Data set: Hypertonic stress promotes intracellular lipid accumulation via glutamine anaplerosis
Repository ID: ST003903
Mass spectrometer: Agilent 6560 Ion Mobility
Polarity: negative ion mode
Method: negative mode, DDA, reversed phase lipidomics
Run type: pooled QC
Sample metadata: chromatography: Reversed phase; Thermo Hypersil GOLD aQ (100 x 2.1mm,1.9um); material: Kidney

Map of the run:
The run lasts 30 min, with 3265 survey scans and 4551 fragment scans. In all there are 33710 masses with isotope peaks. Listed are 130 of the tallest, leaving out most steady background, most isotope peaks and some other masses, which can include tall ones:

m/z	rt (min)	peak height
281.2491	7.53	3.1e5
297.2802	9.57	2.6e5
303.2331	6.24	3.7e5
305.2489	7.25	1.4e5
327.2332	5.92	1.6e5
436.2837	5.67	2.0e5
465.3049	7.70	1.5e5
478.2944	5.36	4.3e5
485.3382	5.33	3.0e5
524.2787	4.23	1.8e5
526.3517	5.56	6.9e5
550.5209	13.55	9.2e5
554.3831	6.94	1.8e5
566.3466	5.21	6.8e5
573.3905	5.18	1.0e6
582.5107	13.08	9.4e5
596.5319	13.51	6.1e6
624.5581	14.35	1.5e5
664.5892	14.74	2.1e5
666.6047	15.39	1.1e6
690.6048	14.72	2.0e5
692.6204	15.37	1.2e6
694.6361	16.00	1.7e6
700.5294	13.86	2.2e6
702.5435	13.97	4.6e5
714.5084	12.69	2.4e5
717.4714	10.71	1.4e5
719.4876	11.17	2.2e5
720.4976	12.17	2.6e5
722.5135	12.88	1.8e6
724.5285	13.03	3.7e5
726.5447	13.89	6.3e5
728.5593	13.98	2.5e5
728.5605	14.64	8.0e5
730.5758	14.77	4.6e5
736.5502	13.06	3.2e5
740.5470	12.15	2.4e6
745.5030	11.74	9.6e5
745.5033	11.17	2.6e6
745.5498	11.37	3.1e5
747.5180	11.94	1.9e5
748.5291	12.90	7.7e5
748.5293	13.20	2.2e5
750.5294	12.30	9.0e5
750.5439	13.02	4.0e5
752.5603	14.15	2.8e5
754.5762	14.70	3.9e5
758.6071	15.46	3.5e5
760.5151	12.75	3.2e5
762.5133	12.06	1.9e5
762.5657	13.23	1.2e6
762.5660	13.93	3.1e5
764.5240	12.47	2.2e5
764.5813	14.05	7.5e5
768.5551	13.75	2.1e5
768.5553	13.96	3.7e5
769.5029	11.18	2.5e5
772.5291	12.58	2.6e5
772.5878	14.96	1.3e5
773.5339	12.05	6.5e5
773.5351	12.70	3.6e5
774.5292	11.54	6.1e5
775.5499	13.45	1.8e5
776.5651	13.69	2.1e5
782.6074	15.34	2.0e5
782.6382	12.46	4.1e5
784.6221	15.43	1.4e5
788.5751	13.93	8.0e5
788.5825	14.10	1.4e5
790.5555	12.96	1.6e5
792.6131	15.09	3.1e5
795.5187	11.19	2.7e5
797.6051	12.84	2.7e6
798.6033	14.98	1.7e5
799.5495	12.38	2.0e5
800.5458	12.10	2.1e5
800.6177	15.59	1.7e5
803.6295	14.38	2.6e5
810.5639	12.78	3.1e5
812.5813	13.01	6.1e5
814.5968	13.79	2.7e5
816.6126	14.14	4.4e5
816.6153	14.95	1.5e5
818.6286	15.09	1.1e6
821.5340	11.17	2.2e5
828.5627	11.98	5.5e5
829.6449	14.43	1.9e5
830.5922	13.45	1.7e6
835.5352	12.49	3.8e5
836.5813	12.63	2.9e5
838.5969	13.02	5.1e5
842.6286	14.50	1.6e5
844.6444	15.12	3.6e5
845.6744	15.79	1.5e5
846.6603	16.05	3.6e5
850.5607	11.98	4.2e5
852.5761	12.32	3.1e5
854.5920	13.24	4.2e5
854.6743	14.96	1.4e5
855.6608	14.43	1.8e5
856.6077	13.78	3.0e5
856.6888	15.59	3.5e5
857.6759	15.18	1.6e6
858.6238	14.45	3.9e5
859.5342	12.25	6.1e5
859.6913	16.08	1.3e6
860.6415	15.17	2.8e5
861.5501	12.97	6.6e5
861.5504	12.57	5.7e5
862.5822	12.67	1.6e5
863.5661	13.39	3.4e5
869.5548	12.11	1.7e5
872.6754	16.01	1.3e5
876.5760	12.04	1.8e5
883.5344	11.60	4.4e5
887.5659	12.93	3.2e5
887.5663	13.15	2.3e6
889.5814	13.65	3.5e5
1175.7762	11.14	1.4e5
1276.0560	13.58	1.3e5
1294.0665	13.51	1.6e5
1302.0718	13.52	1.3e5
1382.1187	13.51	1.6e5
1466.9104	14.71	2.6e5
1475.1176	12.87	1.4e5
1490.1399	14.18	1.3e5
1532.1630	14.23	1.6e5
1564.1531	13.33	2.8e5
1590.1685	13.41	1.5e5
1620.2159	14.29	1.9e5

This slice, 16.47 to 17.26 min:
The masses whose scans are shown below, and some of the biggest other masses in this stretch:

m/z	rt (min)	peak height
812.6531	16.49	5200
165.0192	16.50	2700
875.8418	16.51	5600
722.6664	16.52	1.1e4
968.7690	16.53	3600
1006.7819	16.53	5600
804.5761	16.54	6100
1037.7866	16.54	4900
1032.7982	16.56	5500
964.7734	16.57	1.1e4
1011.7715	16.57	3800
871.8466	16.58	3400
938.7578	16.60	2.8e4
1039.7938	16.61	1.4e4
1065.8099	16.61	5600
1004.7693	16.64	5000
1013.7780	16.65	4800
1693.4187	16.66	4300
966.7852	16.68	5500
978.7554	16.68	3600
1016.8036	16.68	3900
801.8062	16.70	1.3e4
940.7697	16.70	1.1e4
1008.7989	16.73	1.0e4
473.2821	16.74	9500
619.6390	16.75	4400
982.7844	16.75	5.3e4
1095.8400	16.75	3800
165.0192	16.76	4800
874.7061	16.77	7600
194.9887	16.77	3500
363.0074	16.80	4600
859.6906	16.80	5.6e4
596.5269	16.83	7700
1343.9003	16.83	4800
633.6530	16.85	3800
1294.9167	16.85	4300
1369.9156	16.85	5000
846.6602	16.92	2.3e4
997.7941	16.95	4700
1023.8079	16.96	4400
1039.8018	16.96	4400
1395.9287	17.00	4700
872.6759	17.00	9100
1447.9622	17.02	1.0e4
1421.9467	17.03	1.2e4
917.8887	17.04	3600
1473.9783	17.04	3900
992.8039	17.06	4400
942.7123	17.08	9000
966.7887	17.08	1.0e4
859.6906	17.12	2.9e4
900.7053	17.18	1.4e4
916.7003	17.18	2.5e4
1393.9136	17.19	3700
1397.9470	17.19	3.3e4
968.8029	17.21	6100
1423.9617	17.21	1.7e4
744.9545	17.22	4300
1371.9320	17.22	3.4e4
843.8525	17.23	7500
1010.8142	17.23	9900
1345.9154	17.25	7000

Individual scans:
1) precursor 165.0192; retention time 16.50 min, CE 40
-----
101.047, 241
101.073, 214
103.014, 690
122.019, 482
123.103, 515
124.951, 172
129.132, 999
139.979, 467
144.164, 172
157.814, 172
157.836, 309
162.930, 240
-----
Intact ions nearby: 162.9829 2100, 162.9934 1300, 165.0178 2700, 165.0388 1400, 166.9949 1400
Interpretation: Ion formula probably C8H5O4-. Some main peaks are unassigned, so the spectrum may be mixed.

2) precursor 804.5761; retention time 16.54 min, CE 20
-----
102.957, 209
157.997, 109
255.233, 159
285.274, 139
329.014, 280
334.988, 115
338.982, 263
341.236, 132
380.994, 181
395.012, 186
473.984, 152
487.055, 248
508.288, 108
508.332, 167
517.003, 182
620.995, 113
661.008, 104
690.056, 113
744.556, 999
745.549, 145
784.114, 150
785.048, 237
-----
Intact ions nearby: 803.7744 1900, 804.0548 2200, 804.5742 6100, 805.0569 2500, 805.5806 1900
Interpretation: The ion is C43H83NO10P-. The spectrum may be mixed.

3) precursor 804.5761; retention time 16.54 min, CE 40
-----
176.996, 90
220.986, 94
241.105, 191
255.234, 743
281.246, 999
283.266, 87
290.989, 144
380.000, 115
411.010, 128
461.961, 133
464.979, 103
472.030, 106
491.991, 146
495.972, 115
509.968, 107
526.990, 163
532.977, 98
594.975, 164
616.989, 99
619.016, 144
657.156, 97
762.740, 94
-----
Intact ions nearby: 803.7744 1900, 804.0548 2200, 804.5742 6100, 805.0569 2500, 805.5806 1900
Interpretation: The ion is C43H83NO10P-. The spectrum may be mixed.

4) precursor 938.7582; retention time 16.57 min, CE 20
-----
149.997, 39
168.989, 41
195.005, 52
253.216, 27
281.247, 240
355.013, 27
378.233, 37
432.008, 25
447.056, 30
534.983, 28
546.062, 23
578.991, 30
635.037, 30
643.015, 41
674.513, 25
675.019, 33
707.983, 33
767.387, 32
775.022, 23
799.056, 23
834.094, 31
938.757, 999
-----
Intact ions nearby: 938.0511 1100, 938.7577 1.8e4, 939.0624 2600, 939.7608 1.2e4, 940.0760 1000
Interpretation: Ion formula probably C55H105NO8P-. Estimated probability 0.61.
Peaks: 938.757 C55H105NO8P- (precursor); 674.513 C37H73NO7P-; 281.247 C18H33O2-; 253.216 C16H29O2-; 195.005 C5H8O6P-; 168.989 C3H6O6P-; 149.997 C3H5NO4P-

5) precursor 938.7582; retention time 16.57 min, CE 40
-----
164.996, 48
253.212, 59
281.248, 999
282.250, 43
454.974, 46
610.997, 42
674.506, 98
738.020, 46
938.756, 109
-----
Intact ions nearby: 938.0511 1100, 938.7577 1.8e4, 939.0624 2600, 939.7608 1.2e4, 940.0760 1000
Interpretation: Ion formula probably C55H105NO8P-. Estimated probability 0.81. Class: Glycerophospholipids.
Peaks: 938.756 C55H105NO8P- (precursor); 281.248 C18H33O2-; 164.996 C4H6O5P-

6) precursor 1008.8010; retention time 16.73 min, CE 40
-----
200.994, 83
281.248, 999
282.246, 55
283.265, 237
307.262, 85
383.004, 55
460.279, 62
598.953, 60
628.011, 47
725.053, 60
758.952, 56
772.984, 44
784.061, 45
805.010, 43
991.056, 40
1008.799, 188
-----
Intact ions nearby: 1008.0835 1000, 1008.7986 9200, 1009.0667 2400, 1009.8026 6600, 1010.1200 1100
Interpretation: Ion formula probably C59H111NO9P-. Estimated probability 0.59.
Peaks: 1008.799 C59H111NO9P- (precursor); 281.248 C18H33O2-

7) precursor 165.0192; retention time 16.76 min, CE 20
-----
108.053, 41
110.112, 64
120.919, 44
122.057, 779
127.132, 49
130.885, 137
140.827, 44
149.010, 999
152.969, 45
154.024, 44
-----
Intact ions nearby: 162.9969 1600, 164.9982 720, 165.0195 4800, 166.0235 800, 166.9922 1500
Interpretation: Ion formula probably C8H5O4-. Some main peaks are unassigned, so the spectrum may be mixed.

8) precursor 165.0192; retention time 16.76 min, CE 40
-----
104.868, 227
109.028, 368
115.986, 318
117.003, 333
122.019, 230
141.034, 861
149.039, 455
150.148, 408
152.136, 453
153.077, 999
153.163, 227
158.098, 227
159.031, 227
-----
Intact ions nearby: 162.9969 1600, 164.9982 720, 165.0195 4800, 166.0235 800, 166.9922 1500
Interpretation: Ion formula probably C8H5O4-. Some main peaks are unassigned, so the spectrum may be mixed.

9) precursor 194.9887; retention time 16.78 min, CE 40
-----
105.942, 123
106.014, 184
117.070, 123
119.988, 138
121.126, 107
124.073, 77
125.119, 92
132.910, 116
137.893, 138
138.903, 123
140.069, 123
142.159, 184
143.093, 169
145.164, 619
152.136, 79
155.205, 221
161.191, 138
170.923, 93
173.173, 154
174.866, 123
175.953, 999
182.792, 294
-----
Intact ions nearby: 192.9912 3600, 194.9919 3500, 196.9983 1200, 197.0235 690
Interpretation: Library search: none. No confident formula.

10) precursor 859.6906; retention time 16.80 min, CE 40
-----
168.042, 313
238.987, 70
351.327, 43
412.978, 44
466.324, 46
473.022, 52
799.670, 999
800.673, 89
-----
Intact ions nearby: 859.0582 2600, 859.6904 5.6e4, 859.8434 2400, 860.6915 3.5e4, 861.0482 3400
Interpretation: Level 3: SM 42:1;O2 | C47H95N2O6P | [M+HCOO]-.
Peaks: 168.042 C4H11NO4P-

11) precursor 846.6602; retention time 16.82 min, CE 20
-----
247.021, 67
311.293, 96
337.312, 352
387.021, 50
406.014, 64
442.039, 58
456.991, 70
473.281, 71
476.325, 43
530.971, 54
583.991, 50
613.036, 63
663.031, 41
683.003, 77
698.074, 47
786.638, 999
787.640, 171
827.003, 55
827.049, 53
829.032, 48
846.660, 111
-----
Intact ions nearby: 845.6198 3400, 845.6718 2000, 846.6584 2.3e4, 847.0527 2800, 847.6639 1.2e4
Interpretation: Ion formula probably C47H93NO9P-. Estimated probability 0.84.
Peaks: 846.660 C47H93NO9P- (precursor); 786.638 C45H89NO7P- (loss of C2H4O2)

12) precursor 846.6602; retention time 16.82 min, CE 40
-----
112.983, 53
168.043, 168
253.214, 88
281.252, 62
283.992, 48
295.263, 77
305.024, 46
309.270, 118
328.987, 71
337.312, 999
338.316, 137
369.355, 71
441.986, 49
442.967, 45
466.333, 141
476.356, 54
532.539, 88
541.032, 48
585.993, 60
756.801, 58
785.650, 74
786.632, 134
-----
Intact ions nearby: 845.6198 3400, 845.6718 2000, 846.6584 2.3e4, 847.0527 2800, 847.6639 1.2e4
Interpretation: The ion is C47H93NO9P-.

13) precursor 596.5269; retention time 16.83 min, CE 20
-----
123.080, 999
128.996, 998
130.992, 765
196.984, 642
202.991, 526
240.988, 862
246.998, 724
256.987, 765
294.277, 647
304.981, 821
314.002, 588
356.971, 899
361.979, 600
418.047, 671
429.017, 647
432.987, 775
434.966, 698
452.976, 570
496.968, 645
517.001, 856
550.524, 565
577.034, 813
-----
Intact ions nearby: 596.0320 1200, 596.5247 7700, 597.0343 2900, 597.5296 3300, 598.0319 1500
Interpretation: Ion formula probably C36H70NO5-. A better scan would help confirm this. Some main peaks are unassigned, so the spectrum may be mixed.

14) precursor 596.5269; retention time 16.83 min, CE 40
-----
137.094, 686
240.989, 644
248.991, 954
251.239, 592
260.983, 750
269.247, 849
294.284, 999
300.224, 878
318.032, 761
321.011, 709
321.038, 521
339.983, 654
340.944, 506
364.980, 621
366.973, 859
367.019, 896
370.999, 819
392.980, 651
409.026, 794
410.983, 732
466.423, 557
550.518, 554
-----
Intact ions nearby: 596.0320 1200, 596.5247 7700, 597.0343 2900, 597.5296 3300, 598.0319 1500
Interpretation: Ion formula probably C36H70NO5-. Some main peaks are unassigned, so the spectrum may be mixed.

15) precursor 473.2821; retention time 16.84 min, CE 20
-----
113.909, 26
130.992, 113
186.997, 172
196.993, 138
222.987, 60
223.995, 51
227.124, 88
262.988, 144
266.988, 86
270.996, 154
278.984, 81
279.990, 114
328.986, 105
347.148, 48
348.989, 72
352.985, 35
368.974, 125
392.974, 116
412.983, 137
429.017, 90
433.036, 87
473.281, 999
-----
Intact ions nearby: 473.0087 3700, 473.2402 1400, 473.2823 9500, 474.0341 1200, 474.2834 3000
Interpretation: Ion formula probably C28H42O4P-. The call may need more than this one scan.

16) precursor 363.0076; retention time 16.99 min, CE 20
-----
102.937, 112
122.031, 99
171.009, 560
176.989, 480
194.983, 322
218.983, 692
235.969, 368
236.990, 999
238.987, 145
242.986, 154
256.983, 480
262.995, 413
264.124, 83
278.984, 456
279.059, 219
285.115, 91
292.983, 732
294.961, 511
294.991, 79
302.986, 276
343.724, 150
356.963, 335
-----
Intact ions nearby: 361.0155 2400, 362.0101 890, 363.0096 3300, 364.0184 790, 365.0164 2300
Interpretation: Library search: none. No confident formula. Neutral losses: C2H4O2 to 302.986.

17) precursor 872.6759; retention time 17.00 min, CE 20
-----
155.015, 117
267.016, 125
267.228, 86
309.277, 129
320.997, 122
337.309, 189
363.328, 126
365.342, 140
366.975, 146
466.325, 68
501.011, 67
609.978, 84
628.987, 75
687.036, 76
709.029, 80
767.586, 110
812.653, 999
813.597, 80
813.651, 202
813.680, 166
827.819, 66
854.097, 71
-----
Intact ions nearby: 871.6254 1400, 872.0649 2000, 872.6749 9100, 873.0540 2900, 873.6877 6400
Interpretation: A weak lead: PE O-42:2, C47H92NO7P, [M+CH3COO]-. Estimated probability 0.58.
Peaks: 813.597 C46H86O9P- (loss of C3H9N); 812.653 C47H91NO7P- (loss of C2H4O2); 365.342 C24H45O2-; 337.309 C22H41O2-

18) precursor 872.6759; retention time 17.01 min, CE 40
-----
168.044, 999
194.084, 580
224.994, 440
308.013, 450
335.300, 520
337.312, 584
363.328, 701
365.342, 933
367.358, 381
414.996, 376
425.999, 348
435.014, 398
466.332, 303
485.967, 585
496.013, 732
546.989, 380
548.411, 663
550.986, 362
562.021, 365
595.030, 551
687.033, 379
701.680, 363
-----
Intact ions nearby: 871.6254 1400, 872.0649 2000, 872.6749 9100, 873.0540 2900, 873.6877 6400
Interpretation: Ion formula probably C49H95NO9P-. A better scan would help confirm this.

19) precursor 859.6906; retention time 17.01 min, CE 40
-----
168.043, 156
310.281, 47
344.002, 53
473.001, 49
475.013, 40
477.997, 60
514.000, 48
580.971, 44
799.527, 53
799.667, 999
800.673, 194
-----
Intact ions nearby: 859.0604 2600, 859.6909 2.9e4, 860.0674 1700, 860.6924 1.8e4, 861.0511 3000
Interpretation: Lipid: SM 42:1;O2 (C47H95N2O6P, [M+HCOO]-). Only the total of carbons and double bonds is known.
Peaks: 799.667 C46H92N2O6P- (loss of C2H4O2); 168.043 C4H11NO4P-

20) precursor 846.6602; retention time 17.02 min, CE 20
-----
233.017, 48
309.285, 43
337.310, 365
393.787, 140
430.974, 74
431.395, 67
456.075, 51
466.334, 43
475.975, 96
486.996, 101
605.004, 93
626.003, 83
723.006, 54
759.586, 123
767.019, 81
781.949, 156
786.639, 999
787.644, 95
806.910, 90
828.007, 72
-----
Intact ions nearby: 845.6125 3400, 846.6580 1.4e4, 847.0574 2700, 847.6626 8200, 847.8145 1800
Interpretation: Ion formula probably C47H93NO9P-.

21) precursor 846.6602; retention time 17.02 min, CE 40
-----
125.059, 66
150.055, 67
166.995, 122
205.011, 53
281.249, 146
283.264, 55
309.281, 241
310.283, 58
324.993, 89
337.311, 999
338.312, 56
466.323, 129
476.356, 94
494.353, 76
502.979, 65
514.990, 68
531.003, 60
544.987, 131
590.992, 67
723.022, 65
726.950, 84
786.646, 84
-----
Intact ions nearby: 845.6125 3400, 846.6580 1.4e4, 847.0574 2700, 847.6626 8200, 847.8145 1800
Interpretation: Probably PE O-40:1, C45H90NO7P, as [M+CH3COO]-. Estimated probability 0.75.
Peaks: 337.311 C22H41O2-; 283.264 C18H35O2-; 205.011 C3H10O8P-; 150.055 C8H8NO2-

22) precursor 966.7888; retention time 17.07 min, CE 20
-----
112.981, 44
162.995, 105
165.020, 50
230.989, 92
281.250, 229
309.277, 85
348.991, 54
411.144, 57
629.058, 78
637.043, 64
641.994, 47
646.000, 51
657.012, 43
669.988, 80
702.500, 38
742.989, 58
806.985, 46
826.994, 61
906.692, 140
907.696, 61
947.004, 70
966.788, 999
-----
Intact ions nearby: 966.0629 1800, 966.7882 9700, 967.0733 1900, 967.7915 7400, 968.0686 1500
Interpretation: Ion formula probably C57H109NO8P-.

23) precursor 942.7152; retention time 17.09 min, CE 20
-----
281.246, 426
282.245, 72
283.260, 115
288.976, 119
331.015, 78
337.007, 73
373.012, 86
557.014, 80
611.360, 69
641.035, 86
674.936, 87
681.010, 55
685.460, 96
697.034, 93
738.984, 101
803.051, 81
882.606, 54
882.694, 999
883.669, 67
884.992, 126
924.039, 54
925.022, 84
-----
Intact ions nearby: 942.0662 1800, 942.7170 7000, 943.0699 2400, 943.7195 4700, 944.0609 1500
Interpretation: Lipid: PC 44:2 (C52H100NO8P, [M+HCOO]-). Only the total of carbons and double bonds is known.
Peaks: 882.694 C51H97NO8P- (loss of C2H4O2); 288.976 C9H6O9P-

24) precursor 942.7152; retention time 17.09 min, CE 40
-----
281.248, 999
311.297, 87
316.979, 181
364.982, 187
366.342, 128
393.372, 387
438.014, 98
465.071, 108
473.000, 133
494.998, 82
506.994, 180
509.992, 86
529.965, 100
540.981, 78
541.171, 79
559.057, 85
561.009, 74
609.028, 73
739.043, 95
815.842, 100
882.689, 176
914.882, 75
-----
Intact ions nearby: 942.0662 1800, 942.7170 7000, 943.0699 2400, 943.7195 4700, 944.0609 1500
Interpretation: Fragments are those of a phosphatidylcholine. Mass fits PC 18:1_26:1, C52H100NO8P, as [M+HCOO]-. Chain lengths come from the fragments; sn-positions and double-bond positions are open.
Peaks: 393.372 C26H49O2-; 281.248 C18H33O2-

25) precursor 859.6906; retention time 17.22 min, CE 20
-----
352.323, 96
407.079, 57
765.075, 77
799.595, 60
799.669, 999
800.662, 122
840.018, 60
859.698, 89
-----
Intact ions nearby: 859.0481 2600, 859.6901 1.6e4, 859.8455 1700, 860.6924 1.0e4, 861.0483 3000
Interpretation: A weak lead: SM 42:1;O2, C47H95N2O6P, [M+HCOO]-. Estimated probability 0.58.
Peaks: 859.698 C48H96N2O8P- (precursor); 799.669 C46H92N2O6P- (loss of C2H4O2)

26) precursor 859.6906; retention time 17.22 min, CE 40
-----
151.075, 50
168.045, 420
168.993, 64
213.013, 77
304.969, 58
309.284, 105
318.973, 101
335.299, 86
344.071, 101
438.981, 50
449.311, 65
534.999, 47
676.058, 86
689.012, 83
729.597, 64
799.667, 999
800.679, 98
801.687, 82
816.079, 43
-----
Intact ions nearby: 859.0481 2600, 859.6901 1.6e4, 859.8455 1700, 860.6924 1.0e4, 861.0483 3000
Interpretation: Likely formula C47H95N2O6P ([M+HCOO]-, ion C48H96N2O8P-). Estimated probability 0.84.
Peaks: 799.667 C46H92N2O6P- (loss of C2H4O2); 168.045 C11H6NO-

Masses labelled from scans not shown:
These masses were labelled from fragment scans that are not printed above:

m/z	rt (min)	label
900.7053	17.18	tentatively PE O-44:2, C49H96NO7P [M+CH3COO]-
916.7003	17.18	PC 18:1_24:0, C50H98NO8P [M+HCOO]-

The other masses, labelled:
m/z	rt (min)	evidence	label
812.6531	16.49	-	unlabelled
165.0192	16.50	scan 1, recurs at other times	tentatively C8H5O4- (the spectrum may be mixed) (perhaps background, or a peak's tail)
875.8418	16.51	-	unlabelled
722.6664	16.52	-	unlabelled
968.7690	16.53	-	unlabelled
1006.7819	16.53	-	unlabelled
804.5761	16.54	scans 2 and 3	probably C43H83NO10P- (the spectrum may be mixed)
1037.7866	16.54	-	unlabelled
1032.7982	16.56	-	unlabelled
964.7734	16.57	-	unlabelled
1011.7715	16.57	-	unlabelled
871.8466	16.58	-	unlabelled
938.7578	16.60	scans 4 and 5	tentatively C55H105NO8P-
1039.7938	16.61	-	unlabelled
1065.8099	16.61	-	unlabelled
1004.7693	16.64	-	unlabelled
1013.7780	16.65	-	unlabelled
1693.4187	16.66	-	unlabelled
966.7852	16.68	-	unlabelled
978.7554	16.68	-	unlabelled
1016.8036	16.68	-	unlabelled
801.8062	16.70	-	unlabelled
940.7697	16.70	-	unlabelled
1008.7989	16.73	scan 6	tentatively C59H111NO9P-
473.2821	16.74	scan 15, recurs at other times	tentatively C28H42O4P- (perhaps background, or a peak's tail)
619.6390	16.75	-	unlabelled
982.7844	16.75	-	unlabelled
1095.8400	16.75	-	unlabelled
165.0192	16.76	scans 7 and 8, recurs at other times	tentatively C8H5O4- (the spectrum may be mixed) (perhaps background, or a peak's tail)
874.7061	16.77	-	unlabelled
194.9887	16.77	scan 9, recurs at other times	unlabelled (perhaps background, or a peak's tail)
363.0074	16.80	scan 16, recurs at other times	unlabelled (perhaps background, or a peak's tail)
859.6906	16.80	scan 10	SM 42:1;O2, C47H95N2O6P [M+HCOO]-
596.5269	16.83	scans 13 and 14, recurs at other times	tentatively C36H70NO5- (the spectrum may be mixed) (perhaps background, or a peak's tail)
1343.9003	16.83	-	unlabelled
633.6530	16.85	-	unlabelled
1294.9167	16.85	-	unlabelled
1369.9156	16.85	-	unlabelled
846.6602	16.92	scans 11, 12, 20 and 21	likely PE O-40:1, C45H90NO7P [M+CH3COO]-
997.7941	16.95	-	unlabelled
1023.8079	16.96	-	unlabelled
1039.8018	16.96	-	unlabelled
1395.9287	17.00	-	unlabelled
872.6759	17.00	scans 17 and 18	tentatively PE O-42:2, C47H92NO7P [M+CH3COO]-
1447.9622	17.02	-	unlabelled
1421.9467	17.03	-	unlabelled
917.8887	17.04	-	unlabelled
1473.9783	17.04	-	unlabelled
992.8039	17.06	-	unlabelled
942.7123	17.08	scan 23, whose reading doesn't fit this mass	unlabelled
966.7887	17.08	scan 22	tentatively C57H109NO8P-
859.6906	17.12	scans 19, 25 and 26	SM 42:1;O2, C47H95N2O6P [M+HCOO]-
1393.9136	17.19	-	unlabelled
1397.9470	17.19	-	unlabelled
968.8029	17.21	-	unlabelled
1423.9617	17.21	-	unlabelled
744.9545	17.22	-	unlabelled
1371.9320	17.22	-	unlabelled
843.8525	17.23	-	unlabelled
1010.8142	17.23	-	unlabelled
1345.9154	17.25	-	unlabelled